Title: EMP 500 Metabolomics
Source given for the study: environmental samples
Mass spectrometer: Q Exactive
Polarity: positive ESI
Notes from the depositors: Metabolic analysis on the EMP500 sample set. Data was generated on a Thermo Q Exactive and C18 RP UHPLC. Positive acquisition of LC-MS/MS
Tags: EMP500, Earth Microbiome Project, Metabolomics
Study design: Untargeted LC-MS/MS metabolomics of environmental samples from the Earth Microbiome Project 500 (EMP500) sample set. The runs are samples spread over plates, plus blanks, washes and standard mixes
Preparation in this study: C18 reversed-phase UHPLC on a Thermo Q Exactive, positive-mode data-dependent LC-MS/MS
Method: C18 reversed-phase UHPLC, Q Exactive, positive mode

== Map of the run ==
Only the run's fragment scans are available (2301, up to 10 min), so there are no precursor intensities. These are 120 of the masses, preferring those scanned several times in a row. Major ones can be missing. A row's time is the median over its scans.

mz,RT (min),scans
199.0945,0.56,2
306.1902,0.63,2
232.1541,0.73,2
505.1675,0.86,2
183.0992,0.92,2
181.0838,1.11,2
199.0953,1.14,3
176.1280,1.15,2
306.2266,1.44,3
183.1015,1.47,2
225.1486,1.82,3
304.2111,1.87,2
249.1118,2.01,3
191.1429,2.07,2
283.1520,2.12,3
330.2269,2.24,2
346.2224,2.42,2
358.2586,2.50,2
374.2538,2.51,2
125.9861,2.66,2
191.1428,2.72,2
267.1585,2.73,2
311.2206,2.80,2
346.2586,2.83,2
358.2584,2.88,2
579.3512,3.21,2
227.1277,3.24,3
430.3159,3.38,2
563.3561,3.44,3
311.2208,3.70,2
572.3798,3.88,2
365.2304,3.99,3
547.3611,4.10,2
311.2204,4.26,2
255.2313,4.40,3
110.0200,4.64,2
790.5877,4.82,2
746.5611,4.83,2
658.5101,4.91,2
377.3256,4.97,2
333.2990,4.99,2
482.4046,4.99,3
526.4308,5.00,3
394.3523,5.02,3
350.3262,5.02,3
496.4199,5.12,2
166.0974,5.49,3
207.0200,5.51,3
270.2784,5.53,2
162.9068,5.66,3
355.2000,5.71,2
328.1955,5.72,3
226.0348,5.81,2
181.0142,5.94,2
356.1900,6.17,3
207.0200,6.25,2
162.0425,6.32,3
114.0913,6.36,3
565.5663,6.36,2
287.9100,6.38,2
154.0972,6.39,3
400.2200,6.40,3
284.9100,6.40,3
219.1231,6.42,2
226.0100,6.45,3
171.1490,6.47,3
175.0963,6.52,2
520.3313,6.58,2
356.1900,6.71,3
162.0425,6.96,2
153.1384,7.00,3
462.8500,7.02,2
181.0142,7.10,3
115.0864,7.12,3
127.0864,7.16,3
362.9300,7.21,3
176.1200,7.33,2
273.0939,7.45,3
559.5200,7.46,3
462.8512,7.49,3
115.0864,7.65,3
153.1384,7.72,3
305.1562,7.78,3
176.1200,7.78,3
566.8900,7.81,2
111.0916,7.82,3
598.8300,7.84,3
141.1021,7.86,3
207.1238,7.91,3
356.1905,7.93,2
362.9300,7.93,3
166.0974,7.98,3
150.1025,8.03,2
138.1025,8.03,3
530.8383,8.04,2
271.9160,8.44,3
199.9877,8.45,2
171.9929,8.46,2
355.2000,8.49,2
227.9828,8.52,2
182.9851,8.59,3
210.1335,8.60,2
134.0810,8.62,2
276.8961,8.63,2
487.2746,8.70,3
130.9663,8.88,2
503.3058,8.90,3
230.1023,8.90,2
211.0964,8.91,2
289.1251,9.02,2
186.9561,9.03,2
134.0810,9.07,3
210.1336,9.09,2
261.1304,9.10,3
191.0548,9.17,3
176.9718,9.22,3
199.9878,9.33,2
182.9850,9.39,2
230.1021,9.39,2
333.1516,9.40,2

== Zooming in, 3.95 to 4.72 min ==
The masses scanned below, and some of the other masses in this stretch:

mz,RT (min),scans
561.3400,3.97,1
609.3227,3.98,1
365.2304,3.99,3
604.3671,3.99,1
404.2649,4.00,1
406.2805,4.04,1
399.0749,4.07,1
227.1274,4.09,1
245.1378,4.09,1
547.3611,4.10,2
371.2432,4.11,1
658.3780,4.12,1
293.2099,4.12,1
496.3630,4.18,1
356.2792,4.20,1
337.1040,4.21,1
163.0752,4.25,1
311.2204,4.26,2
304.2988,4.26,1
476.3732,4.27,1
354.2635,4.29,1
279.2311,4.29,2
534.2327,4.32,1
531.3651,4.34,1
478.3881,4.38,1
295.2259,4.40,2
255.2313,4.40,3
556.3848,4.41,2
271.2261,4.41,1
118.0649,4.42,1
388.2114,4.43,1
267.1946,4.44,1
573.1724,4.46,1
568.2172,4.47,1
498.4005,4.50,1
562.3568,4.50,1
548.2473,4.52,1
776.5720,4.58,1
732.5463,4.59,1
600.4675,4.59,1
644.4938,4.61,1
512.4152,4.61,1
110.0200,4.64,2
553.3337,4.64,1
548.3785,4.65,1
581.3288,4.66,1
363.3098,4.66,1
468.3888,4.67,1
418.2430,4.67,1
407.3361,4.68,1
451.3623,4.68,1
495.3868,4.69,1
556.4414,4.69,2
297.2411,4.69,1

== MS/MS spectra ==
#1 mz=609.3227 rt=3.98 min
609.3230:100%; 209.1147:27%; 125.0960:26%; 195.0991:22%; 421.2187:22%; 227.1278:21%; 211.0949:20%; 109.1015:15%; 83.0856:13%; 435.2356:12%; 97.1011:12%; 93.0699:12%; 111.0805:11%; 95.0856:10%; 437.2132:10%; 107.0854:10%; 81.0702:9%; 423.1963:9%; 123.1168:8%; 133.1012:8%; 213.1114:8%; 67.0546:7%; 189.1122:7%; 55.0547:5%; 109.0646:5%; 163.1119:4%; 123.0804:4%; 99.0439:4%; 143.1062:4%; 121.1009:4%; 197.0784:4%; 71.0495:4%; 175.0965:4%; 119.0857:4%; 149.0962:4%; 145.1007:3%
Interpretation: Ion C30H50NaO11+, likely [M+Na]+ of C30H50O11; structure open. Confidence 0.92. Likely class: Glycerolipids. This ion alone may not settle the call.
Peak formulas, by exact mass:
  55.0547 C4H7+
  67.0546 C5H7+
  71.0495 C4H7O+
  81.0702 C6H9+
  83.0856 C6H11+
  93.0699 C7H9+
  95.0856 C7H11+
  97.1011 C7H13+
  99.0439 C5H7O2+
  107.0854 C8H11+
  109.0646 C7H9O+
  109.1015 C8H13+
  111.0805 C7H11O+
  119.0857 C9H11+
  121.1009 C9H13+
  123.0804 C8H11O+
  123.1168 C9H15+
  125.0960 C8H13O+
  133.1012 C10H13+
  143.1062 C8H15O2+
  145.1007 C11H13+
  149.0962 C10H13O+
  163.1119 C11H15O+
  175.0965 C8H15O4+
  189.1122 C9H17O4+
  195.0991 C9H16NaO3+
  197.0784 C8H14NaO4+
  209.1147 C10H18NaO3+
  211.0949 C9H16NaO4+
  213.1114 C11H17O4+
  227.1278 C12H19O4+
  421.2187 C21H34NaO7+
  423.1963 C20H32NaO8+
  437.2132 C21H34NaO8+
  609.3230 precursor

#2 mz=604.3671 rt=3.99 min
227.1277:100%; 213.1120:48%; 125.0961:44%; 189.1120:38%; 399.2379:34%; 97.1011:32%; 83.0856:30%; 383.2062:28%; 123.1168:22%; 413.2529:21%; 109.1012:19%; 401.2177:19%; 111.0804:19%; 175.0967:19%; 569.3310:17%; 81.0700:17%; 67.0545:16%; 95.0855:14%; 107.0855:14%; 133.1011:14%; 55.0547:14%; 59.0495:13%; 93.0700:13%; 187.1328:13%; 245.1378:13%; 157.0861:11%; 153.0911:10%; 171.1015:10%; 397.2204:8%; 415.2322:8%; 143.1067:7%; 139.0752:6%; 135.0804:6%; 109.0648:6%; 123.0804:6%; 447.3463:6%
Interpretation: Elutes with scan 1, and together they fit one molecule, C30H50O11, as [M+Na]+ there and [M+NH4]+ here. That would make the ion C30H54NO11+.
Peak formulas, by exact mass:
  55.0547 C4H7+
  59.0495 C3H7O+
  67.0545 C5H7+
  81.0700 C6H9+
  83.0856 C6H11+
  93.0700 C7H9+
  95.0855 C7H11+
  97.1011 C7H13+
  107.0855 C8H11+
  109.0648 C7H9O+
  109.1012 C8H13+
  111.0804 C7H11O+
  123.0804 C8H11O+
  123.1168 C9H15+
  125.0961 C8H13O+
  133.1011 C10H13+
  135.0804 C9H11O+
  139.0752 C8H11O2+
  143.1067 C8H15O2+
  153.0911 C9H13O2+
  157.0861 C8H13O3+
  171.1015 C9H15O3+
  175.0967 C8H15O4+
  187.1328 C10H19O3+
  189.1120 C9H17O4+
  213.1120 C11H17O4+
  227.1277 C12H19O4+
  245.1378 C12H21O5+
  383.2062 C20H31O7+
  397.2204 C21H33O7+
  399.2379 C21H35O7+
  401.2177 C20H33O8+
  413.2529 C22H37O7+
  415.2322 C21H35O8+
  447.3463 C28H47O4+
  569.3310 C30H49O10+ (H2O + NH3 lost)

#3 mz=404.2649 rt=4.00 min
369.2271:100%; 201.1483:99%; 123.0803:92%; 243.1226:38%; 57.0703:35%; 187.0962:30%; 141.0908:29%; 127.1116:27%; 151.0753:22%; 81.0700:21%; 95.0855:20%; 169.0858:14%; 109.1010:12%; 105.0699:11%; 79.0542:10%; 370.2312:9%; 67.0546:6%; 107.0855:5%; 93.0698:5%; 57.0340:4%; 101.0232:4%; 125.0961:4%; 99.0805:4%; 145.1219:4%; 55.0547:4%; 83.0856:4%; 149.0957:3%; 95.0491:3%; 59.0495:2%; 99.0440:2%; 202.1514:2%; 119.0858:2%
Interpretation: Ion C20H38NO7+, likely [M+NH4]+ of C20H34O7; structure open. A better scan would help confirm this. Confidence 0.75.
Peak formulas, by exact mass:
  57.0340 C3H5O+
  57.0703 C4H9+
  67.0546 C5H7+
  79.0542 C6H7+
  81.0700 C6H9+
  93.0698 C7H9+
  95.0855 C7H11+
  101.0232 C4H5O3+
  105.0699 C8H9+
  107.0855 C8H11+
  109.1010 C8H13+
  123.0803 C8H11O+
  125.0961 C8H13O+
  127.1116 C8H15O+
  141.0908 C8H13O2+
  151.0753 C9H11O2+
  169.0858 C9H13O3+
  187.0962 C9H15O4+
  201.1483 C11H21O3+
  243.1226 C12H19O5+
  369.2271 C20H33O6+ (H2O + NH3 lost)

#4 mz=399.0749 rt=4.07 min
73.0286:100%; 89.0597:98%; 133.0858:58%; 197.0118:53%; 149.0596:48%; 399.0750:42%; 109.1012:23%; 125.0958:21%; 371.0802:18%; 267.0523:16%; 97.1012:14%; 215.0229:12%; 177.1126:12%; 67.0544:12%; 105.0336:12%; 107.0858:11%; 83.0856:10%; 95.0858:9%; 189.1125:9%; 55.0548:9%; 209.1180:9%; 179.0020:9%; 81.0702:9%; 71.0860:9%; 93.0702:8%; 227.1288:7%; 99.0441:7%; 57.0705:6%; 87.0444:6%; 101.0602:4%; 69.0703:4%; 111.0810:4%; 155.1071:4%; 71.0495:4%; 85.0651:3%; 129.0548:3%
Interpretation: Neutral losses: CO to 371.0802. By mass alone: 109.1012 C8H13+, 107.0858 C8H11+, 97.1012 C7H13+, 95.0858 C7H11+, 93.0702 C7H9+, 89.0597 C4H9O2+, 87.0444 C4H7O2+, 83.0856 C6H11+, 81.0702 C6H9+, 73.0286 C3H5O2+, 71.0860 C5H11+, 67.0544 C5H7+, 57.0705 C4H9+, 55.0548 C4H7+. Candidate ion formulas, none certain: C17H19O9S+ 0.31. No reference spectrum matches.

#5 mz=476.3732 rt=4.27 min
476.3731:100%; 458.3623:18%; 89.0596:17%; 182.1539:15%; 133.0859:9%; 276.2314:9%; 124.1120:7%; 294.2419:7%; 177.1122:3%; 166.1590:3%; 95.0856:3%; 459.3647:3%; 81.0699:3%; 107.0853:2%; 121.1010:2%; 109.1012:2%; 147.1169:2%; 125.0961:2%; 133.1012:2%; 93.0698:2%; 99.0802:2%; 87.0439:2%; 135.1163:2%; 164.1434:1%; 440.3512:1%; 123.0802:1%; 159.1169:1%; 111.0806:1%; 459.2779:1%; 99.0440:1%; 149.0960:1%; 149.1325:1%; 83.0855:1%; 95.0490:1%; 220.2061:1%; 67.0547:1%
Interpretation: Best ion formula, uncertain: C29H50NO4+. Confidence 0.89.
Peak formulas, by exact mass:
  67.0547 C5H7+
  81.0699 C6H9+
  83.0855 C6H11+
  87.0439 C4H7O2+
  93.0698 C7H9+
  95.0490 C6H7O+
  95.0856 C7H11+
  99.0440 C5H7O2+
  99.0802 C6H11O+
  107.0853 C8H11+
  109.1012 C8H13+
  111.0806 C7H11O+
  121.1010 C9H13+
  123.0802 C8H11O+
  124.1120 C8H14N+
  125.0961 C8H13O+
  133.1012 C10H13+
  135.1163 C10H15+
  147.1169 C11H15+
  149.0960 C10H13O+
  149.1325 C11H17+
  159.1169 C12H15+
  164.1434 C11H18N+
  166.1590 C11H20N+
  182.1539 C11H20NO+
  220.2061 C15H26N+
  276.2314 C18H30NO+
  294.2419 C18H32NO2+
  440.3512 C29H46NO2+ (2 H2O lost)
  458.3623 C29H48NO3+ (H2O lost)
  476.3731 precursor

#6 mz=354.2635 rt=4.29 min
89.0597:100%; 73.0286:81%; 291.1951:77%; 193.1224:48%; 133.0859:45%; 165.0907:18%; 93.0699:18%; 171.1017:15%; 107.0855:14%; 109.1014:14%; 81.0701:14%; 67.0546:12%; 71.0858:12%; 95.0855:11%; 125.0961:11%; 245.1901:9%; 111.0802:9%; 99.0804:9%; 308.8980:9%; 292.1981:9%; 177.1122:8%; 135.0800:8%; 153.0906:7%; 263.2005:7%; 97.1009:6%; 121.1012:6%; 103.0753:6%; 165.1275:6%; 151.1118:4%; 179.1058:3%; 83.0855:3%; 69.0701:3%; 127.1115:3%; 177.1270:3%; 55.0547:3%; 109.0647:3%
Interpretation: Ion C20H36NO4+, likely [M+NH4]+ of C20H32O4; structure open. Confidence 0.75.
Peak formulas, by exact mass:
  67.0546 C5H7+
  71.0858 C5H11+
  73.0286 C3H5O2+
  81.0701 C6H9+
  93.0699 C7H9+
  95.0855 C7H11+
  97.1009 C7H13+
  99.0804 C6H11O+
  103.0753 C5H11O2+
  107.0855 C8H11+
  109.1014 C8H13+
  111.0802 C7H11O+
  121.1012 C9H13+
  125.0961 C8H13O+
  135.0800 C9H11O+
  153.0906 C9H13O2+
  165.0907 C10H13O2+
  165.1275 C11H17O+
  171.1017 C9H15O3+
  193.1224 C12H17O2+
  245.1901 C17H25O+
  263.2005 C17H27O2+ (C3H9NO2 lost)
  291.1951 C18H27O3+

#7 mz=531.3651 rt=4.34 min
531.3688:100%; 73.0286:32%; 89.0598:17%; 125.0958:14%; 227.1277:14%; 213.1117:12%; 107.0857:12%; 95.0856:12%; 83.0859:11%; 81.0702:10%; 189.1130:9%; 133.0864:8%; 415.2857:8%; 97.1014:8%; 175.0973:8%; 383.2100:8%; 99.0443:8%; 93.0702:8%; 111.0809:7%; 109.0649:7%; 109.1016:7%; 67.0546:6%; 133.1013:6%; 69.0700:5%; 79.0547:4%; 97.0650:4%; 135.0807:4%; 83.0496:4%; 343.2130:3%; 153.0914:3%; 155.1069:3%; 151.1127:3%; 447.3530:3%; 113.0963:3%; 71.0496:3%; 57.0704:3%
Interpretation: Best ion formula, uncertain: C30H52NaO6+. The call may need more than this one scan. Confidence 0.54.
Peak formulas, by exact mass:
  57.0704 C4H9+
  67.0546 C5H7+
  69.0700 C5H9+
  71.0496 C4H7O+
  73.0286 C3H5O2+
  79.0547 C6H7+
  81.0702 C6H9+
  83.0496 C5H7O+
  83.0859 C6H11+
  93.0702 C7H9+
  95.0856 C7H11+
  97.0650 C6H9O+
  97.1014 C7H13+
  99.0443 C5H7O2+
  107.0857 C8H11+
  109.0649 C7H9O+
  109.1016 C8H13+
  111.0809 C7H11O+
  113.0963 C7H13O+
  125.0958 C8H13O+
  133.1013 C10H13+
  135.0807 C9H11O+
  151.1127 C10H15O+
  153.0914 C9H13O2+
  155.1069 C9H15O2+
  175.0973 C8H15O4+
  189.1130 C9H17O4+
  213.1117 C11H17O4+
  227.1277 C12H19O4+
  343.2130 C18H31O6+
  531.3688 precursor

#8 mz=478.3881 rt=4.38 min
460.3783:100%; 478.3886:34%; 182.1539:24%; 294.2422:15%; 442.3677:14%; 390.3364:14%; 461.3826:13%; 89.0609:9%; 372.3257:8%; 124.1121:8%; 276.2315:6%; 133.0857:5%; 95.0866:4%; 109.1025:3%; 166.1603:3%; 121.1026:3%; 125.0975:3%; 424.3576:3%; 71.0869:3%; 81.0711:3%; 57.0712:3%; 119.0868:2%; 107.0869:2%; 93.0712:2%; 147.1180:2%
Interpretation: Ion formula C29H52NO4+; adduct and structure open. Confidence 0.99.
Peak formulas, by exact mass:
  124.1121 C8H14N+
  182.1539 C11H20NO+
  276.2315 C18H30NO+
  294.2422 C18H32NO2+
  372.3257 C25H42NO+
  390.3364 C25H44NO2+ (C4H8O2 lost)
  442.3677 C29H48NO2+ (2 H2O lost)
  460.3783 C29H50NO3+ (H2O lost)
  478.3886 precursor

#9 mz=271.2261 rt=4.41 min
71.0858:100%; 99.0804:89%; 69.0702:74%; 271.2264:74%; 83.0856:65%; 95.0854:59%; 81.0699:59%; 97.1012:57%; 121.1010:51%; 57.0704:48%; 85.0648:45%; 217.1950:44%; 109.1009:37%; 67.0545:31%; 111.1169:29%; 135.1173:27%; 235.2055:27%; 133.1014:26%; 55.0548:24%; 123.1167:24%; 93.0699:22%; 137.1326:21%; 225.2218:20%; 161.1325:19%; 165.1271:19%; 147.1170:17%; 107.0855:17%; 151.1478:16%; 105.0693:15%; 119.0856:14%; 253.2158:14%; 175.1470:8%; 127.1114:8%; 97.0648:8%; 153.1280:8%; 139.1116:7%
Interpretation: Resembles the [M+H]+ spectrum of FA 18:2;O (m/z 297.2424); the precursor differs by -C2H2. Formula C16H30O3, [M+H]+. Suggests C2H2 fewer. The formula is firmer than the structure.
Peak formulas, by exact mass:
  55.0548 C4H7+
  57.0704 C4H9+
  67.0545 C5H7+
  69.0702 C5H9+
  71.0858 C5H11+
  81.0699 C6H9+
  83.0856 C6H11+
  85.0648 C5H9O+
  93.0699 C7H9+
  95.0854 C7H11+
  97.0648 C6H9O+
  97.1012 C7H13+
  99.0804 C6H11O+
  105.0693 C8H9+
  107.0855 C8H11+
  109.1009 C8H13+
  111.1169 C8H15+
  119.0856 C9H11+
  121.1010 C9H13+
  123.1167 C9H15+
  127.1114 C8H15O+
  133.1014 C10H13+
  135.1173 C10H15+
  137.1326 C10H17+
  139.1116 C9H15O+
  147.1170 C11H15+
  153.1280 C10H17O+
  217.1950 C16H25+ (3 H2O lost)
  235.2055 C16H27O+ (2 H2O lost)
  253.2158 C16H29O2+ (H2O lost)
  271.2264 precursor

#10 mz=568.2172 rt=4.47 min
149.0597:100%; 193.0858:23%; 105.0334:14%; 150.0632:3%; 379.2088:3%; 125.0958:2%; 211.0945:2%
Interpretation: Ion C30H34NO10+, likely [M+NH4]+ of C30H30O10; structure open. Confidence 0.98.
Peak formulas, by exact mass:
  105.0334 C7H5O+
  149.0597 C9H9O2+
  193.0858 C11H13O3+
Chance of each structure for C30H30O10 [M+NH4]+:
  O=C(OCCOCCOC(=O)c1ccccc1C(=O)OCCOCCOC(=O)c1ccccc1)c1ccccc1 (in silico): 0.19
  other: 0.81

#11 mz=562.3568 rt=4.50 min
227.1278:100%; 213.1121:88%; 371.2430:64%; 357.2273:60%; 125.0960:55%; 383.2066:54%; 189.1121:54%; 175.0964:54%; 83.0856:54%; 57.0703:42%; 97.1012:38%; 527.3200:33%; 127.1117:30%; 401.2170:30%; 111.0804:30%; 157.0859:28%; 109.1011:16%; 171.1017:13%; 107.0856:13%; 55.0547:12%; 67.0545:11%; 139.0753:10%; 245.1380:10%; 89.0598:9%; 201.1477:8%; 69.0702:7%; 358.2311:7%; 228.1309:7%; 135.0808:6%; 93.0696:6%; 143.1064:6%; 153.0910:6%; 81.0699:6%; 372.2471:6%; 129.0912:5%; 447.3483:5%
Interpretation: Best ion formula, uncertain: C28H52NO10+.
Peak formulas, by exact mass:
  55.0547 C4H7+
  57.0703 C4H9+
  67.0545 C5H7+
  69.0702 C5H9+
  81.0699 C6H9+
  83.0856 C6H11+
  89.0598 C4H9O2+
  93.0696 C7H9+
  97.1012 C7H13+
  107.0856 C8H11+
  109.1011 C8H13+
  111.0804 C7H11O+
  125.0960 C8H13O+
  127.1117 C8H15O+
  129.0912 C7H13O2+
  135.0808 C9H11O+
  139.0753 C8H11O2+
  143.1064 C8H15O2+
  153.0910 C9H13O2+
  157.0859 C8H13O3+
  171.1017 C9H15O3+
  175.0964 C8H15O4+
  189.1121 C9H17O4+
  201.1477 C11H21O3+
  213.1121 C11H17O4+
  227.1278 C12H19O4+
  245.1380 C12H21O5+
  357.2273 C19H33O6+
  371.2430 C20H35O6+
  401.2170 C20H33O8+
  527.3200 C28H47O9+ (H2O + NH3 lost)

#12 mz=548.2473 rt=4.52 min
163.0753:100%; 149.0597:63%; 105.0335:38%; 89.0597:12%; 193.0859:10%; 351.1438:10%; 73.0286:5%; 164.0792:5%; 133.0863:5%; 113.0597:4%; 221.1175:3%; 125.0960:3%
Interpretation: Ion C28H38NO10+, likely [M+NH4]+ of C28H34O10; structure open. Confidence 0.96. Likely class: Benzene and substituted derivatives.
Peak formulas, by exact mass:
  73.0286 C3H5O2+
  89.0597 C4H9O2+
  105.0335 C7H5O+
  113.0597 C6H9O2+
  133.0863 C6H13O3+
  149.0597 C9H9O2+
  163.0753 C10H11O2+
  193.0859 C11H13O3+
  351.1438 C18H23O7+

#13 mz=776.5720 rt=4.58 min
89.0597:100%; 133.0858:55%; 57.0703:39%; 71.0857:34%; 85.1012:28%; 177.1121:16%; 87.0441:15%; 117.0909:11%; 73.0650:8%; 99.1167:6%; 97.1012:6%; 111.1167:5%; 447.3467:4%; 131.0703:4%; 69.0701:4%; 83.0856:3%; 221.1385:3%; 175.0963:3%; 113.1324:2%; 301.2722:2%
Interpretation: Ion C38H82NO14+, likely [M+NH4]+ of C38H78O14; structure open. Confidence 0.93. Likely class: Organooxygen compounds.
Peak formulas, by exact mass:
  57.0703 C4H9+
  71.0857 C5H11+
  73.0650 C4H9O+
  85.1012 C6H13+
  87.0441 C4H7O2+
  89.0597 C4H9O2+
  97.1012 C7H13+
  99.1167 C7H15+
  111.1167 C8H15+
  117.0909 C6H13O2+
  133.0858 C6H13O3+
  177.1121 C8H17O4+
Chance of each structure for C38H78O14 [M+NH4]+:
  CCCCCCCCCCCCOCCOCCOCCOCCOCCOCCOCCOCCOCCOCCOCCOCCOCCO: 0.47
  other: 0.53

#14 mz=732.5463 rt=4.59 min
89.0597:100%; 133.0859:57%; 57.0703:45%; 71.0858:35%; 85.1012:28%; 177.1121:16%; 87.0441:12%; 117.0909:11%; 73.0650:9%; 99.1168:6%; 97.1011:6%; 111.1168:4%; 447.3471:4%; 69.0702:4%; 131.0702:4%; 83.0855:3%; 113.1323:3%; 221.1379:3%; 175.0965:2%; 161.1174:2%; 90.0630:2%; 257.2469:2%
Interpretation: Ion C36H78NO13+, likely [M+NH4]+ of C36H74O13; structure open. Confidence 0.91. Likely class: Organooxygen compounds.
Peak formulas, by exact mass:
  57.0703 C4H9+
  71.0858 C5H11+
  73.0650 C4H9O+
  85.1012 C6H13+
  87.0441 C4H7O2+
  89.0597 C4H9O2+
  97.1011 C7H13+
  99.1168 C7H15+
  111.1168 C8H15+
  117.0909 C6H13O2+
  133.0859 C6H13O3+
  177.1121 C8H17O4+
Chance of each structure for C36H74O13 [M+NH4]+:
  CCCCCCCCCCCCOCCOCCOCCOCCOCCOCCOCCOCCOCCOCCOCCOCCO: 0.46
  other: 0.54

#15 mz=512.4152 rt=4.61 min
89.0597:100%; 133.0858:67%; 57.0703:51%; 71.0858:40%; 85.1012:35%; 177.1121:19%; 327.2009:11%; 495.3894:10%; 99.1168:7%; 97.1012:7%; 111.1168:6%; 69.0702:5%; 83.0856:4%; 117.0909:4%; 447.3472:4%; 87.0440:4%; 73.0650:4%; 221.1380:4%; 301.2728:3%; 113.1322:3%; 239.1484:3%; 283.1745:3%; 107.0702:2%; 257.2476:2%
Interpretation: Tentatively Dodecylheptaglycol, CCCCCCCCCCCCOCCOCCOCCOCCOCCOCCOCCO or a related isomer (C26H54O8, [M+NH4]+). Confidence 0.54. Likely class: Organooxygen compounds.
Peak formulas, by exact mass:
  57.0703 C4H9+
  69.0702 C5H9+
  71.0858 C5H11+
  83.0856 C6H11+
  85.1012 C6H13+
  89.0597 C4H9O2+
  97.1012 C7H13+
  99.1168 C7H15+
  111.1168 C8H15+
  117.0909 C6H13O2+
  133.0858 C6H13O3+
  177.1121 C8H17O4+
  327.2009 C14H31O8+
  495.3894 C26H55O8+ (NH3 lost)

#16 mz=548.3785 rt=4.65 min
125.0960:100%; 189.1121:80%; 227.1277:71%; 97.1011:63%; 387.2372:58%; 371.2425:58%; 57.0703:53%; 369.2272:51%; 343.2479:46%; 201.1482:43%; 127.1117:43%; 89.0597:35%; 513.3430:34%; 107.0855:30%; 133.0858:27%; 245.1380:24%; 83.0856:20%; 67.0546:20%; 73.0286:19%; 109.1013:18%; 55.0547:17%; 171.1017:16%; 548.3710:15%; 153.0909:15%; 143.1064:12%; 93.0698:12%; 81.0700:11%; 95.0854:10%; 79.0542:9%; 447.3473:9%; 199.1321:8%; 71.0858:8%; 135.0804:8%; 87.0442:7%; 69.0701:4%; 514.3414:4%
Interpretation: Best ion formula, uncertain: C28H54NO9+.
Peak formulas, by exact mass:
  55.0547 C4H7+
  57.0703 C4H9+
  67.0546 C5H7+
  69.0701 C5H9+
  71.0858 C5H11+
  73.0286 C3H5O2+
  79.0542 C6H7+
  81.0700 C6H9+
  83.0856 C6H11+
  87.0442 C4H7O2+
  89.0597 C4H9O2+
  93.0698 C7H9+
  95.0854 C7H11+
  97.1011 C7H13+
  107.0855 C8H11+
  109.1013 C8H13+
  125.0960 C8H13O+
  127.1117 C8H15O+
  133.0858 C6H13O3+
  135.0804 C9H11O+
  143.1064 C8H15O2+
  153.0909 C9H13O2+
  171.1017 C9H15O3+
  189.1121 C9H17O4+
  199.1321 C11H19O3+
  201.1482 C11H21O3+
  227.1277 C12H19O4+
  245.1380 C12H21O5+
  343.2479 C19H35O5+
  371.2425 C20H35O6+
  387.2372 C20H35O7+
  513.3430 C28H49O8+ (H2O + NH3 lost)

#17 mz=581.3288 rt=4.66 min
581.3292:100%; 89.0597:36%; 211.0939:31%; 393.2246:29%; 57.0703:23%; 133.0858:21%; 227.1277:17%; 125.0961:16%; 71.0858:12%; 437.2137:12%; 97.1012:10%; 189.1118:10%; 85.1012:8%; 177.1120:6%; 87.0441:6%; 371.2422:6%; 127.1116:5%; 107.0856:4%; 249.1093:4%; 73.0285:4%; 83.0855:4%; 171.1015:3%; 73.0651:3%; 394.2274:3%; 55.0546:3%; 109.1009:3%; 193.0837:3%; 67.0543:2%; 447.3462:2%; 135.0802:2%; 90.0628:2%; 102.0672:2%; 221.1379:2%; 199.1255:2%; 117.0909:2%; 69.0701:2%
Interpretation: Best ion formula, uncertain: C29H50NaO10+.
Peak formulas, by exact mass:
  55.0546 C4H7+
  57.0703 C4H9+
  67.0543 C5H7+
  69.0701 C5H9+
  71.0858 C5H11+
  73.0285 C3H5O2+
  73.0651 C4H9O+
  83.0855 C6H11+
  85.1012 C6H13+
  87.0441 C4H7O2+
  89.0597 C4H9O2+
  97.1012 C7H13+
  107.0856 C8H11+
  109.1009 C8H13+
  117.0909 C6H13O2+
  125.0961 C8H13O+
  127.1116 C8H15O+
  133.0858 C6H13O3+
  135.0802 C9H11O+
  171.1015 C9H15O3+
  177.1120 C8H17O4+
  189.1118 C9H17O4+
  193.0837 C9H14NaO3+
  211.0939 C9H16NaO4+
  221.1379 C10H21O5+
  227.1277 C12H19O4+
  249.1093 C12H18NaO4+
  437.2137 C21H34NaO8+
  581.3292 precursor

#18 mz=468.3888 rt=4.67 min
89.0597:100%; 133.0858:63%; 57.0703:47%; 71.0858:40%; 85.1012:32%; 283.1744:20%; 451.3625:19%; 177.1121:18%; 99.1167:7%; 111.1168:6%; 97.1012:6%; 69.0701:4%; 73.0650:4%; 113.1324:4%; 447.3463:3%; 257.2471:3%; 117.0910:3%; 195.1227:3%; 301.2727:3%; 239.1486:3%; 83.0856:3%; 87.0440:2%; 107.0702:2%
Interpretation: Tentatively Hexaethylene glycol monododecyl ether, CCCCCCCCCCCCOCCOCCOCCOCCOCCOCCO or a related isomer (C24H50O7, [M+NH4]+). Confidence 0.57.
Peak formulas, by exact mass:
  57.0703 C4H9+
  71.0858 C5H11+
  85.1012 C6H13+
  97.1012 C7H13+
  99.1167 C7H15+
  111.1168 C8H15+
  283.1744 C12H27O7+
  451.3625 C24H51O7+ (NH3 lost)

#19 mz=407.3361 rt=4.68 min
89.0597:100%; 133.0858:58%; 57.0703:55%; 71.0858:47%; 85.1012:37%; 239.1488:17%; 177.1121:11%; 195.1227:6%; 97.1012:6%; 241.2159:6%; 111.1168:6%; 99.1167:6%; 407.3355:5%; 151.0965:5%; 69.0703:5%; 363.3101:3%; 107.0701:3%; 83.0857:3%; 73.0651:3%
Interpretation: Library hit: Laureth-5; C22H46O6; [M+H]+; CCCCCCCCCCCCOCCOCCOCCOCCOCCO. The spectrum does not place double bonds or branches.
Peak formulas, by exact mass:
  57.0703 C4H9+
  69.0703 C5H9+
  71.0858 C5H11+
  73.0651 C4H9O+
  83.0857 C6H11+
  85.1012 C6H13+
  97.1012 C7H13+
  99.1167 C7H15+
  111.1168 C8H15+
  151.0965 C6H15O4+
  195.1227 C8H19O5+
  239.1488 C10H23O6+
  407.3355 precursor

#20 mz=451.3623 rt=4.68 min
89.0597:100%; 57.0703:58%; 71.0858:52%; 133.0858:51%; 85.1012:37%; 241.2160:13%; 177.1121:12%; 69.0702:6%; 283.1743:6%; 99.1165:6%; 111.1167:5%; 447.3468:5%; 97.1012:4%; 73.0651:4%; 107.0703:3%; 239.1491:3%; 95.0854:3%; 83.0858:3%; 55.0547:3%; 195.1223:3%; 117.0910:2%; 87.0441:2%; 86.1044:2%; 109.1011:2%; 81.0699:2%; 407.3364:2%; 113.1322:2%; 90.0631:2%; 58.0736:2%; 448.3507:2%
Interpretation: Comes out with scan 18, and together they fit one molecule, C24H50O7, as [M+NH4]+ there and [M+H]+ here. That would make the ion C24H51O7+.
Peak formulas, by exact mass:
  57.0703 C4H9+
  69.0702 C5H9+
  71.0858 C5H11+
  85.1012 C6H13+
  99.1165 C7H15+
  111.1167 C8H15+
  241.2160 C15H29O2+
  283.1743 C12H27O7+

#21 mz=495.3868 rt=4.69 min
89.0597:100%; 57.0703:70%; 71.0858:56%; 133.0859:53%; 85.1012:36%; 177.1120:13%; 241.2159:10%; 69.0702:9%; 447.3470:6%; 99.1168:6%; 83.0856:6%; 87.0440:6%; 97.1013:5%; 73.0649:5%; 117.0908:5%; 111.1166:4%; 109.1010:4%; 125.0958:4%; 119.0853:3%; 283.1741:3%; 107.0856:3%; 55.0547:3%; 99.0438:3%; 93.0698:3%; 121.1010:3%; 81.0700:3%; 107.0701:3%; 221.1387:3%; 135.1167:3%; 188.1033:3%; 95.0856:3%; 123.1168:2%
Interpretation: Appears at about the same time as scan 15, and the two masses fit one molecule, C26H54O8, as [M+NH4]+ there and [M+H]+ here. So this ion is probably C26H55O8+.
Peak formulas, by exact mass:
  57.0703 C4H9+
  69.0702 C5H9+
  71.0858 C5H11+
  73.0649 C4H9O+
  83.0856 C6H11+
  85.1012 C6H13+
  87.0440 C4H7O2+
  89.0597 C4H9O2+
  97.1013 C7H13+
  99.1168 C7H15+
  111.1166 C8H15+
  133.0859 C6H13O3+
  177.1120 C8H17O4+
  221.1387 C10H21O5+
  283.1741 C12H27O7+

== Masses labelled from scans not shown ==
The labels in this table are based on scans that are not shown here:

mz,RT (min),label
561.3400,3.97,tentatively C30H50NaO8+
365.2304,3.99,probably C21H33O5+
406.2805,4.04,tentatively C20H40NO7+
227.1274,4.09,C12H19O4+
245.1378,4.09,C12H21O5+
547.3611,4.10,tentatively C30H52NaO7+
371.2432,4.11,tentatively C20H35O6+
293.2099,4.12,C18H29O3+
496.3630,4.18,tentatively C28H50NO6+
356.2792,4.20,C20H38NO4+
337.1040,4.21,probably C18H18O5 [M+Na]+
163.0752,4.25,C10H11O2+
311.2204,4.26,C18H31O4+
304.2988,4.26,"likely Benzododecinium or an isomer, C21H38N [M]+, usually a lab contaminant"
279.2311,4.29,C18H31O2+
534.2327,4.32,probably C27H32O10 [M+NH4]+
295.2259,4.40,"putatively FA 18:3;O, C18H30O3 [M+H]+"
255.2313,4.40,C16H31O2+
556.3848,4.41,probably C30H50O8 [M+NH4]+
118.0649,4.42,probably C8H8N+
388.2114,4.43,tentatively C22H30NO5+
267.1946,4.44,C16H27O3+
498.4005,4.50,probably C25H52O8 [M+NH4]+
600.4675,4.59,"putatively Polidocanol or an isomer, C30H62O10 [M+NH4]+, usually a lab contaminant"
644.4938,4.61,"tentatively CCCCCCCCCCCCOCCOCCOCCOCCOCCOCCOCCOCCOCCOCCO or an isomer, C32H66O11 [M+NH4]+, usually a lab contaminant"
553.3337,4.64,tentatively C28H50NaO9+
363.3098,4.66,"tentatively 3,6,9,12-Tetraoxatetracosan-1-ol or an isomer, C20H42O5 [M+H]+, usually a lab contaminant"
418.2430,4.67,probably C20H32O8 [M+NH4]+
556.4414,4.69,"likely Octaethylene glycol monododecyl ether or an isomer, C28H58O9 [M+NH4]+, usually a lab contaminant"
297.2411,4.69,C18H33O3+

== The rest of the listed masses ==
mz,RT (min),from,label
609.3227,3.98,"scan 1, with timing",probably [M+Na]+ of the molecule that gives 604.3671 (C30H50O11)
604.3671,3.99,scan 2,probably C30H50O11 [M+NH4]+
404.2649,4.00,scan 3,probably C20H34O7 [M+NH4]+
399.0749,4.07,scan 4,not assigned
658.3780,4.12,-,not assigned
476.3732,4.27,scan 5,tentatively C29H50NO4+
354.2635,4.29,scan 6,probably C20H32O4 [M+NH4]+
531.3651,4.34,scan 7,tentatively C30H52NaO6+
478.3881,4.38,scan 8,C29H52NO4+
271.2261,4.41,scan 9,probably C16H30O3 [M+H]+
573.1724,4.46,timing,probably [M+Na]+ of the molecule that gives 568.2172 (C30H30O10)
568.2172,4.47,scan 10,probably C30H30O10 [M+NH4]+
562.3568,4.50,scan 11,tentatively C28H52NO10+
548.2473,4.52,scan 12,probably C28H34O10 [M+NH4]+
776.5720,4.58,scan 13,"probably C38H78O14 [M+NH4]+, in a PEG-type series, so probably a contaminant"
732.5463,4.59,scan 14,"probably C36H74O13 [M+NH4]+, in a PEG-type series, so probably a contaminant"
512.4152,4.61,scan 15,"tentatively Dodecylheptaglycol or an isomer, C26H54O8 [M+NH4]+, usually a lab contaminant"
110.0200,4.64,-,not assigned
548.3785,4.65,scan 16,tentatively C28H54NO9+
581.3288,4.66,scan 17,tentatively C29H50NaO10+
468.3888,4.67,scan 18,"tentatively Hexaethylene glycol monododecyl ether or an isomer, C24H50O7 [M+NH4]+, usually a lab contaminant"
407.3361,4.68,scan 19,"putatively Laureth-5 or an isomer, C22H46O6 [M+H]+, usually a lab contaminant"
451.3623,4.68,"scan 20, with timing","probably [M+H]+ of the molecule that gives 468.3888 (tentatively Hexaethylene glycol monododecyl ether or an isomer), usually a lab contaminant"
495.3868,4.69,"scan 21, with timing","probably [M+H]+ of the molecule that gives 512.4152 (tentatively Dodecylheptaglycol or an isomer), usually a lab contaminant"

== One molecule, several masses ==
- At 3.99 min, 2 masses probably come from one molecule, C30H50O11: 604.3671 [M+NH4]+ and 609.3227 [M+Na]+.
- At 4.47 min, 2 masses probably come from one molecule, C30H30O10: 568.2172 [M+NH4]+ and 573.1724 [M+Na]+.
- At 4.61 min, 2 masses probably come from one molecule, tentatively Dodecylheptaglycol or an isomer (C26H54O8), usually a lab contaminant: 512.4152 [M+NH4]+ and 495.3868 [M+H]+.
- At 4.67 min, 2 masses probably come from one molecule, tentatively Hexaethylene glycol monododecyl ether or an isomer (C24H50O7), usually a lab contaminant: 468.3888 [M+NH4]+ and 451.3623 [M+H]+.